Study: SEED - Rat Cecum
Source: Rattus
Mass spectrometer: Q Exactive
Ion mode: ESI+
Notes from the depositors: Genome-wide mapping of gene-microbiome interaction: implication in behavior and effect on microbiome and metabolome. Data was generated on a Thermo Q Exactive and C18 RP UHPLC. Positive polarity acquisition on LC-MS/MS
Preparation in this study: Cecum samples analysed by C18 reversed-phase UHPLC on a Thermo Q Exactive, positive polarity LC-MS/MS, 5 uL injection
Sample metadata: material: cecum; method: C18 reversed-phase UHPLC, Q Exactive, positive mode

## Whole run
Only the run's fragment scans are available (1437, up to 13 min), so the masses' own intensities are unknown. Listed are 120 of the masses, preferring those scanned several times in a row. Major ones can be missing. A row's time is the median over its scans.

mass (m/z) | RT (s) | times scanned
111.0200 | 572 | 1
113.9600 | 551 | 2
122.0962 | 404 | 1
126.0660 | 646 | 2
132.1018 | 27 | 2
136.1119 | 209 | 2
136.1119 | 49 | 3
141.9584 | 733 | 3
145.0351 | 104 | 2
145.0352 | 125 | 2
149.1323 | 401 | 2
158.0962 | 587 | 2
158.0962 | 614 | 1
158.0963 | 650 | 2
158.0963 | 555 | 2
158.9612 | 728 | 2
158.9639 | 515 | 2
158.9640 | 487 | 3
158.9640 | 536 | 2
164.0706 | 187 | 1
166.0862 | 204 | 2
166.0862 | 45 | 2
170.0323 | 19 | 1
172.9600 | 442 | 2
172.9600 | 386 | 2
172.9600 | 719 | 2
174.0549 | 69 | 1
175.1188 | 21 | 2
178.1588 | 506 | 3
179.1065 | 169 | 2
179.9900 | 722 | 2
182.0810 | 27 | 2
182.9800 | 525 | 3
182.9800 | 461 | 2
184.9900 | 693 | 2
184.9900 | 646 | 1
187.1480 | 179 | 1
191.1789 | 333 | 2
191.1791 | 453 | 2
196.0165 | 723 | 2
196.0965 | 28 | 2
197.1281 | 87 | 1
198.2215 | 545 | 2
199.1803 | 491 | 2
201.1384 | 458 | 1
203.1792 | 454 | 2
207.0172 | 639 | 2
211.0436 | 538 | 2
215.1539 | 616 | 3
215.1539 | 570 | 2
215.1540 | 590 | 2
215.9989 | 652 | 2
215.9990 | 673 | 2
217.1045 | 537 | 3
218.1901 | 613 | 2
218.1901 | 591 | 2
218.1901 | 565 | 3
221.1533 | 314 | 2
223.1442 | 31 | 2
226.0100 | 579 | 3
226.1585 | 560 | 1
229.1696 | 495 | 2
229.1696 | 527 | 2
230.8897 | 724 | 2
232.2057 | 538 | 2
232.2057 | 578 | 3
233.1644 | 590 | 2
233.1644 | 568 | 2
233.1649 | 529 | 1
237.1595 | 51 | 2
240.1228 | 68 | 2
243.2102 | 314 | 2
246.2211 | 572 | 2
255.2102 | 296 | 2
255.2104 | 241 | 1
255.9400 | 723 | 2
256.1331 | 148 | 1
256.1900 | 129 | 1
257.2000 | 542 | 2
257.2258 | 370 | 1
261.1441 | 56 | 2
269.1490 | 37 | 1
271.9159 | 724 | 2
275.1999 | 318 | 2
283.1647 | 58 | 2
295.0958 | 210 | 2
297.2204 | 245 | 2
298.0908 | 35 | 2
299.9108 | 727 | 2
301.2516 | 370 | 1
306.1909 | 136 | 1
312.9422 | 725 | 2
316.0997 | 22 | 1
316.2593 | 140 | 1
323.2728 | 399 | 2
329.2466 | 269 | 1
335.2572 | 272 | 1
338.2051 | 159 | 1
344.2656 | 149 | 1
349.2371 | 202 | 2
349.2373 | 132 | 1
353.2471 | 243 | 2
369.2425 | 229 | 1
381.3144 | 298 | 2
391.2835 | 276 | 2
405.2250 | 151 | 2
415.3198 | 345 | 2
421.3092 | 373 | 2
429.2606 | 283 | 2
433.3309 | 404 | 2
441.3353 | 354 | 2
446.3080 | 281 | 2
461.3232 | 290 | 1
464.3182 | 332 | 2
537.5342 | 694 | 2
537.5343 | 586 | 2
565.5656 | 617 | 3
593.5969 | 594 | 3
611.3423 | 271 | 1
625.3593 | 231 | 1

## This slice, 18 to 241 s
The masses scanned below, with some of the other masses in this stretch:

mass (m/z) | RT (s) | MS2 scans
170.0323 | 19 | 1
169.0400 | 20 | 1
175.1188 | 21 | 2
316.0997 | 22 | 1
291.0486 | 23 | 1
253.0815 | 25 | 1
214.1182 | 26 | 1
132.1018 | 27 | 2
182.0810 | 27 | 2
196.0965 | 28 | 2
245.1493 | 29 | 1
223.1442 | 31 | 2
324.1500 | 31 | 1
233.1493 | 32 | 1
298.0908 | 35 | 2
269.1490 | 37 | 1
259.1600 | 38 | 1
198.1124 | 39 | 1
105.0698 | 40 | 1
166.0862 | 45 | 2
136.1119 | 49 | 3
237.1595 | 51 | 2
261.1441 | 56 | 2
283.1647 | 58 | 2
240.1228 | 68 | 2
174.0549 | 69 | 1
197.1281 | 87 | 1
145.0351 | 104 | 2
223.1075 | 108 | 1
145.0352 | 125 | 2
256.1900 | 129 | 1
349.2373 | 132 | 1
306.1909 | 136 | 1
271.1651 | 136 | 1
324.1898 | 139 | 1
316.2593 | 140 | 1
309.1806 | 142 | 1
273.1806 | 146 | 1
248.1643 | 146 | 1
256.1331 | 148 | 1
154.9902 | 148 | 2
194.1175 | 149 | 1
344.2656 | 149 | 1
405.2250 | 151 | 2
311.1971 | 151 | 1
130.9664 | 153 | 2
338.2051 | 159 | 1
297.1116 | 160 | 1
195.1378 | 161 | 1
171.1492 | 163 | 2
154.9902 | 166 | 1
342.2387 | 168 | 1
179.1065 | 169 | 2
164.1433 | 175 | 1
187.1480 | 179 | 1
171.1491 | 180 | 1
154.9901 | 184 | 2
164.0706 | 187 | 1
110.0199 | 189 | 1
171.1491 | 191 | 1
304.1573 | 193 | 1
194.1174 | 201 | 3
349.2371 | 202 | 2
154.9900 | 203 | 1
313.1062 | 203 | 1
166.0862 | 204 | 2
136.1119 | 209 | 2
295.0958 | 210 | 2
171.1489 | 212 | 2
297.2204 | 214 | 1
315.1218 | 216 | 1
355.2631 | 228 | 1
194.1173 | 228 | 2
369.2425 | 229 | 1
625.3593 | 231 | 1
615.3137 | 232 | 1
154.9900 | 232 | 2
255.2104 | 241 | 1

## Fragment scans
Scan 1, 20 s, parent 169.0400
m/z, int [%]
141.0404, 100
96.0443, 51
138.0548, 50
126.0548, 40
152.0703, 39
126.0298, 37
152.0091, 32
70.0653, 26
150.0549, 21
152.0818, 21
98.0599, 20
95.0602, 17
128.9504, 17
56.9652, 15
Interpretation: Small ions: 95.0602 C5H7N2+. Formula: undetermined. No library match.

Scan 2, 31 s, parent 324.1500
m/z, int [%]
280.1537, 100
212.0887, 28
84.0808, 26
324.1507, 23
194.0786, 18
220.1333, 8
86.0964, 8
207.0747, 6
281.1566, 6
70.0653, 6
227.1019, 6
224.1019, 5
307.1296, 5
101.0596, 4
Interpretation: Small ions: 86.0964 C5H12N+, 84.0808 C5H10N+, 70.0653 C4H8N+. Often a marker: 84.0808 (lysine or pipecolate immonium); isomers are possible. Formula: undetermined. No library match.

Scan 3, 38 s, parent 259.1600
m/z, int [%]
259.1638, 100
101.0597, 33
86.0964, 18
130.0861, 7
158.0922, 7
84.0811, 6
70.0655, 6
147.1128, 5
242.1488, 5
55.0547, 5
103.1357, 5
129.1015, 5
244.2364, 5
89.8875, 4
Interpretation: Small ions: 86.0964 C5H12N+, 84.0811 C5H10N+, 70.0655 C4H8N+, 55.0547 C4H7+. Often a marker: 86.0964 (leucine or isoleucine immonium), 84.0811 (lysine or pipecolate immonium), 70.0655 (proline immonium); isomers are possible. Formula: undetermined. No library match.

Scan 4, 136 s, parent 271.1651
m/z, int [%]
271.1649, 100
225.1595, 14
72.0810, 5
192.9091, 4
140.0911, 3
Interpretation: Losses from the precursor: CH2O2 to 225.1595. Best ion formula, uncertain: C13H23N2O4+. Estimated probability 0.64. Class: Carboxylic acids and derivatives.

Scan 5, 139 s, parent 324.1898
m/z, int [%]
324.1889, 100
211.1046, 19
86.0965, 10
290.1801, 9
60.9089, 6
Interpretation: C14H27N3NaO4+; most likely C14H27N3O4 as [M+Na]+. No structure assigned. A better scan would help confirm this. Estimated probability 0.79.

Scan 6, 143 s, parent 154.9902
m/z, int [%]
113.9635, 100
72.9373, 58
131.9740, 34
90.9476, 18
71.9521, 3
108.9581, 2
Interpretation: Likely inorganic or metal-containing ion. Estimated probability 0.80.

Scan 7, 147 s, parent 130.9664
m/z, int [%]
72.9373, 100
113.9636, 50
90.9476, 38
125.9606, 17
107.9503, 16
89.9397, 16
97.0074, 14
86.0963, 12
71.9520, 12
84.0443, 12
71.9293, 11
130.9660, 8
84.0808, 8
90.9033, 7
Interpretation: Likely inorganic or metal-containing ion. Estimated probability 0.80.

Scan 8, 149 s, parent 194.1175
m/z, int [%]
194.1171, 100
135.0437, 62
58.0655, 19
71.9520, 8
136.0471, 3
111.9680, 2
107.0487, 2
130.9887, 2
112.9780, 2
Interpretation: Losses from the precursor: C3H9N to 135.0437. Tentatively (4-carboxyphenyl)methyl-trimethylazanium, C[N+](C)(C)Cc1ccc(C(=O)O)cc1 (C11H16NO2, [M]+). Estimated probability 0.57.
Candidates for C11H16NO2 [M]+, with the chance of each: (4-carboxyphenyl)methyl-trimethylazanium, C[N+](C)(C)Cc1ccc(C(=O)O)cc1 (57%); (3-carboxyphenyl)methyl-trimethylazanium, C[N+](C)(C)Cc1cccc(C(=O)O)c1 (6%); other (37%)

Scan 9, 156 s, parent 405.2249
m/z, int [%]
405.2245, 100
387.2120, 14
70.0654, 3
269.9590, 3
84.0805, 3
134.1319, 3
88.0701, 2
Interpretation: Small ions: 84.0805 C5H10N+, 70.0654 C4H8N+. Often a marker: 84.0805 (lysine or pipecolate immonium), 70.0654 (proline immonium); isomers are possible. Formula: undetermined. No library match.

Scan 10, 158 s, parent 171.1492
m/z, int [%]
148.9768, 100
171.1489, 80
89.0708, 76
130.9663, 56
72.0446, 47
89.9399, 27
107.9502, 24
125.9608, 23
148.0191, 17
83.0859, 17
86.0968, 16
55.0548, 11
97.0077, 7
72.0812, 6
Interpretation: Fragments: 89.0708 C3H9N2O+, 83.0859 C6H11+, 72.0446 C3H6NO+. Best ion formula, uncertain: C9H19N2O+.

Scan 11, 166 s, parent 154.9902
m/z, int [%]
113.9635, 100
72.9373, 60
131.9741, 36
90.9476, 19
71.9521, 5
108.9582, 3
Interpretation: Likely inorganic or metal-containing ion. Estimated probability 0.80.

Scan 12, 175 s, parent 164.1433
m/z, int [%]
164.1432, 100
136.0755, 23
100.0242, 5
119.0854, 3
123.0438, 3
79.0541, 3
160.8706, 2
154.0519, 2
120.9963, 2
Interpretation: Losses from the precursor: C2H7N to 119.0854. Composition C11H18N+; not identified further. A better scan would help confirm this.

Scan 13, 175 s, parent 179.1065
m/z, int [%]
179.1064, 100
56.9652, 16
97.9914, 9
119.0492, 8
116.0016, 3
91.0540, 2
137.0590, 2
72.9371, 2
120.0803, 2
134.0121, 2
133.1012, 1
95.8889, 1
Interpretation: Losses from the precursor: C3H6 to 137.0590. Small ions: 133.1012 C10H13+, 120.0803 C8H10N+, 91.0540 C7H7+. Often a marker: 91.0540 (benzyl or tropylium); isomers are possible. Formula: undetermined. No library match.

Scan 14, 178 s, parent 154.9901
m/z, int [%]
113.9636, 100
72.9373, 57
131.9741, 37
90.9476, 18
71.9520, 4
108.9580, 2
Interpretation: Likely inorganic or metal-containing ion. Estimated probability 0.80.

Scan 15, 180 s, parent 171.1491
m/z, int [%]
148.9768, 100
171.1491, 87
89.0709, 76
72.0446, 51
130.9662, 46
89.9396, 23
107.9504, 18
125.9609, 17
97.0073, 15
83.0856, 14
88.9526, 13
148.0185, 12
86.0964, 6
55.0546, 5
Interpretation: Best ion formula, uncertain: C9H19N2O+.

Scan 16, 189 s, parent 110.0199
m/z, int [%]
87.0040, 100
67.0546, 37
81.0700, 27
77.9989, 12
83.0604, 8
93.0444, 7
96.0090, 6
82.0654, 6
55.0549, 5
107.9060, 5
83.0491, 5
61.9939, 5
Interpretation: Likely inorganic or metal-containing ion. A better scan would help confirm this. Estimated probability 0.90.

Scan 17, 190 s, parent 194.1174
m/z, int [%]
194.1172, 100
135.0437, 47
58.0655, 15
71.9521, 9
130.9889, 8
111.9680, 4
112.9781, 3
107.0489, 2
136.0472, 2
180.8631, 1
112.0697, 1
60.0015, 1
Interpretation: Losses from the precursor: C3H9N to 135.0437. Assigned product ions: 135.0437 C8H7O2+, 107.0489 C7H7O+, 58.0655 C3H8N+. C11H16NO2+; most likely C11H16NO2 as [M]+. No structure assigned. Estimated probability 0.81.
Candidates for C11H16NO2 [M]+, with the chance of each: (4-carboxyphenyl)methyl-trimethylazanium, C[N+](C)(C)Cc1ccc(C(=O)O)cc1 (48%); (3-carboxyphenyl)methyl-trimethylazanium, C[N+](C)(C)Cc1cccc(C(=O)O)c1 (3%); other (49%)

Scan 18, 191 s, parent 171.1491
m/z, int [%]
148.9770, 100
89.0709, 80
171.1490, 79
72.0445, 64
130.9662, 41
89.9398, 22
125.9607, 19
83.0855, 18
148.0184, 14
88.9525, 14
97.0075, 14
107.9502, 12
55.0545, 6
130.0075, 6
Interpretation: Best ion formula, uncertain: C9H19N2O+.

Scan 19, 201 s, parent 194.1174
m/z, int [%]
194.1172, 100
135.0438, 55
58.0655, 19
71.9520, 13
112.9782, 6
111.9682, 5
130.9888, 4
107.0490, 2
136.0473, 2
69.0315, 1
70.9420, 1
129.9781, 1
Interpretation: Losses from the precursor: C3H9N to 135.0438. Peaks explained: 135.0438 C8H7O2+, 58.0655 C3H8N+. C11H16NO2+; most likely C11H16NO2 as [M]+. No structure assigned. Estimated probability 0.81.
Candidates for C11H16NO2 [M]+, with the chance of each: (4-carboxyphenyl)methyl-trimethylazanium, C[N+](C)(C)Cc1ccc(C(=O)O)cc1 (48%); (3-carboxyphenyl)methyl-trimethylazanium, C[N+](C)(C)Cc1cccc(C(=O)O)c1 (3%); other (49%)

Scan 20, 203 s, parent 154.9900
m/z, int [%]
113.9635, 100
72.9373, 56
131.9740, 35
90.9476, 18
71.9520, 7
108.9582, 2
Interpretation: Likely inorganic or metal-containing ion. Estimated probability 0.80.

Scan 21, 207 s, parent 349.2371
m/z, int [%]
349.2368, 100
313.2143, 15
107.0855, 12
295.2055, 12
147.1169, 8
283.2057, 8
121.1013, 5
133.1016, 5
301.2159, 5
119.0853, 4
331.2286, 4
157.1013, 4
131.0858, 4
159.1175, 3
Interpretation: Losses from the precursor: 3 H2O to 295.2055. C21H33O4+; most likely C21H32O4 as [M+H]+. No structure assigned. Estimated probability 0.94.
Candidates for C21H32O4 [M+H]+, with the chance of each: Alfadolone, CC12CC(=O)C3C(CCC4CC(O)CCC43C)C1CCC2C(=O)CO (35%); CC1(O)CCC2C(CCC3C2C(=O)CC2(C)C(C(=O)CO)CCC32)C1 (13%); CC(=O)C1(O)CCC2C3CCC4CC(O)CCC4(C)C3C(=O)CC21C (12%); CC(=O)C1CCC2C3CCC4CC(O)C(O)CC4(C)C3C(=O)CC12C (8%); CC(=O)C1CCC2C1(C)CCC1C23CCC2(O)CC(O)CCC12CO3 (7%); other (25%)

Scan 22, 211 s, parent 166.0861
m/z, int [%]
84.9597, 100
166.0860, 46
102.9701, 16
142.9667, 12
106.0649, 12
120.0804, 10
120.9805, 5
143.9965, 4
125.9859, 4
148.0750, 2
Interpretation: Losses from the precursor: CH2O2 to 120.0804, C2H4O2 to 106.0649. Assigned ions: 120.0804 C8H10N+, 106.0649 C7H8N+. Composition C9H12NO2+; not identified further. Much of the strong signal is not assigned to this ion.

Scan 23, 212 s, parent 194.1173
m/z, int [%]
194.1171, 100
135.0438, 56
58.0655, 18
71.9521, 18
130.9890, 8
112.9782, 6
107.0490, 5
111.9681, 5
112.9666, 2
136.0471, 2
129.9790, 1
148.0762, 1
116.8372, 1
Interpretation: Losses from the precursor: C3H9N to 135.0438. C11H16NO2+; most likely C11H16NO2 as [M]+. No structure assigned. Estimated probability 0.81.
Candidates for C11H16NO2 [M]+, with the chance of each: (4-carboxyphenyl)methyl-trimethylazanium, C[N+](C)(C)Cc1ccc(C(=O)O)cc1 (48%); (3-carboxyphenyl)methyl-trimethylazanium, C[N+](C)(C)Cc1cccc(C(=O)O)c1 (3%); other (49%)

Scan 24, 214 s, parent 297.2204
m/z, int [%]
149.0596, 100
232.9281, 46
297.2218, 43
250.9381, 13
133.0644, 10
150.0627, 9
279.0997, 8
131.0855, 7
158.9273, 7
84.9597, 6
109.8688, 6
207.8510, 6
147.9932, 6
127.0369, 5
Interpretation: Composition C21H29O+; not identified further. A better scan would help confirm this. Much of the strong signal is not assigned to this ion.

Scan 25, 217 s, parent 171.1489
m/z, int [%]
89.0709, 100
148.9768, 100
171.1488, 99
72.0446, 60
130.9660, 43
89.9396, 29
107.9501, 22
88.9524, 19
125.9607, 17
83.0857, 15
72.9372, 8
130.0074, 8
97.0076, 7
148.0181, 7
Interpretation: Assigned ions: 89.0709 C3H9N2O+, 72.0446 C3H6NO+. Tentatively 3-Cyclohexyl-1,1-dimethylurea, CN(C)C(=O)NC1CCCCC1 (C9H18N2O, [M+H]+).

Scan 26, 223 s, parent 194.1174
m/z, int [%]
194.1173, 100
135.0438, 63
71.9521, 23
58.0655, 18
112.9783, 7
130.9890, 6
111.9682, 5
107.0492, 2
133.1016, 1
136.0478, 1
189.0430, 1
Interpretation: Losses from the precursor: C3H9N to 135.0438. Assigned ions: 135.0438 C8H7O2+, 58.0655 C3H8N+. C11H16NO2+; most likely C11H16NO2 as [M]+. No structure assigned. Estimated probability 0.81.
Candidates for C11H16NO2 [M]+, with the chance of each: (4-carboxyphenyl)methyl-trimethylazanium, C[N+](C)(C)Cc1ccc(C(=O)O)cc1 (48%); (3-carboxyphenyl)methyl-trimethylazanium, C[N+](C)(C)Cc1cccc(C(=O)O)c1 (3%); other (49%)

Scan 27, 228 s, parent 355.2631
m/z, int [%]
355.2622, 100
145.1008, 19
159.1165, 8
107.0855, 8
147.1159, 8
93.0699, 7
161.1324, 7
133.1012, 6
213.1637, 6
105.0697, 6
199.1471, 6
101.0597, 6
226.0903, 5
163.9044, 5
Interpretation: Assigned product ions: 159.1165 C12H15+, 147.1159 C11H15+, 145.1008 C11H13+, 107.0855 C8H11+. Best ion formula, uncertain: C24H35O2+. Estimated probability 0.87.

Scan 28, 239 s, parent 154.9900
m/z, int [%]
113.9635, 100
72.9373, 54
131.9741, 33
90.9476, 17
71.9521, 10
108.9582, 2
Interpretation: Likely inorganic or metal-containing ion. Estimated probability 0.80.

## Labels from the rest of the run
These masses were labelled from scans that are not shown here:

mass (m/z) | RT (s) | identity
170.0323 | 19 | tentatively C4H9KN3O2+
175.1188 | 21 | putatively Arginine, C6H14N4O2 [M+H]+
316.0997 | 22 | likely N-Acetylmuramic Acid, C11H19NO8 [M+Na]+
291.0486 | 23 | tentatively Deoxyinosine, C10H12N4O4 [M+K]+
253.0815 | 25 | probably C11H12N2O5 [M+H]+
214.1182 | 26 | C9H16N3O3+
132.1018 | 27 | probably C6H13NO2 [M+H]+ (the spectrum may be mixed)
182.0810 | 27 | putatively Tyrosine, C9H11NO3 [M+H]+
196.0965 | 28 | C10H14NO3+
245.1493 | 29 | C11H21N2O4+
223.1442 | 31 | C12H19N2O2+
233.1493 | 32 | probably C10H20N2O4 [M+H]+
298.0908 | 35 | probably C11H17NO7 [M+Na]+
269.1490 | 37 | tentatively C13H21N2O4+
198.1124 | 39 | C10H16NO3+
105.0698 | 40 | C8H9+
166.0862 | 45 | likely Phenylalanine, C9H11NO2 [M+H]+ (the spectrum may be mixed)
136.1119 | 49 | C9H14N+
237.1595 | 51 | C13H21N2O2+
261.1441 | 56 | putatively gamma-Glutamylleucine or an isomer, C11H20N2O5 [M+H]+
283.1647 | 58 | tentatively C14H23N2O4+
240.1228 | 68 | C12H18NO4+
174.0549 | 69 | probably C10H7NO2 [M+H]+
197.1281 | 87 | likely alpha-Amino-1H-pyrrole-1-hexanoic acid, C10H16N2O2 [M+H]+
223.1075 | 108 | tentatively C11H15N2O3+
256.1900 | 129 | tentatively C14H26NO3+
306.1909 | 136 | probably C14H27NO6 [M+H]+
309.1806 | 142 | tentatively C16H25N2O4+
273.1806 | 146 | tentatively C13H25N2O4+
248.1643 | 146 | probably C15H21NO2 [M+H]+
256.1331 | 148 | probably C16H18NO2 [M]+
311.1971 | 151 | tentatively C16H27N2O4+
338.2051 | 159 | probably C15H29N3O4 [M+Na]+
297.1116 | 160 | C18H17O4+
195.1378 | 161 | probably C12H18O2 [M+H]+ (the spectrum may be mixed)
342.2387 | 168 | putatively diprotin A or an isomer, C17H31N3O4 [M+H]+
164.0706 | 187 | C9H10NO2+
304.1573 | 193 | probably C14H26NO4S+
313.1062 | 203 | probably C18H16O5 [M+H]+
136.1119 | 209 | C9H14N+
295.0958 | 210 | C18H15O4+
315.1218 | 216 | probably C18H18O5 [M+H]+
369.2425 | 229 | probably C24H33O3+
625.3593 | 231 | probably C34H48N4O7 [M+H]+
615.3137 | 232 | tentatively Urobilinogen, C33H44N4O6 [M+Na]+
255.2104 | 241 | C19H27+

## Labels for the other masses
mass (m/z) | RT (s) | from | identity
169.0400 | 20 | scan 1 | unlabelled
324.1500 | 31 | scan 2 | unlabelled
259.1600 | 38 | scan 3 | unlabelled
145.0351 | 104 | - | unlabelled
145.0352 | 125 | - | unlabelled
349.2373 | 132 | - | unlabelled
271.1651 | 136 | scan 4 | tentatively C13H23N2O4+
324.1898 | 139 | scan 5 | probably C14H27N3O4 [M+Na]+
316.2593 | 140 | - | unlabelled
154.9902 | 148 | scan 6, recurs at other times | probably an inorganic or metal-containing ion (perhaps background, or a peak's tail)
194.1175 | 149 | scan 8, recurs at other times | tentatively (4-carboxyphenyl)methyl-trimethylazanium, C11H16NO2 [M]+, usually a lab contaminant (perhaps background, or a peak's tail)
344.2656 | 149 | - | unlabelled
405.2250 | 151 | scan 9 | unlabelled
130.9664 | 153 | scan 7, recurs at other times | probably an inorganic or metal-containing ion (perhaps background, or a peak's tail)
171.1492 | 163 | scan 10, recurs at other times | tentatively C9H19N2O+ (perhaps background, or a peak's tail)
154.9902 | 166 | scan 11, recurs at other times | probably an inorganic or metal-containing ion (perhaps background, or a peak's tail)
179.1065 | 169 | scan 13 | unlabelled
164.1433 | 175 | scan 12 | probably C11H18N+
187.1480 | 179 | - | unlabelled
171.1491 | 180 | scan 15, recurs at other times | tentatively C9H19N2O+ (perhaps background, or a peak's tail)
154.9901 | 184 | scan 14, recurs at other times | probably an inorganic or metal-containing ion (perhaps background, or a peak's tail)
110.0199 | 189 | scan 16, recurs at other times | probably an inorganic or metal-containing ion (perhaps background, or a peak's tail)
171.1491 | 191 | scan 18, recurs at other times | tentatively C9H19N2O+ (perhaps background, or a peak's tail)
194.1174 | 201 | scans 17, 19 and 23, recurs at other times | probably C11H16NO2 [M]+ (perhaps background, or a peak's tail)
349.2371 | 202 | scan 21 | probably C21H32O4 [M+H]+
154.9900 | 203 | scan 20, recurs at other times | probably an inorganic or metal-containing ion (perhaps background, or a peak's tail)
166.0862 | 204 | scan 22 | probably C9H12NO2+ (the spectrum may be mixed)
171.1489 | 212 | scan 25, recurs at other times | tentatively 3-Cyclohexyl-1,1-dimethylurea, C9H18N2O [M+H]+ (perhaps background, or a peak's tail)
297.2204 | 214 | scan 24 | probably C21H29O+ (the spectrum may be mixed)
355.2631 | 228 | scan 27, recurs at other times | tentatively C24H35O2+ (perhaps background, or a peak's tail)
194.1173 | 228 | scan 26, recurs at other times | probably C11H16NO2 [M]+ (perhaps background, or a peak's tail)
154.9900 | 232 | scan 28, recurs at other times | probably an inorganic or metal-containing ion (perhaps background, or a peak's tail)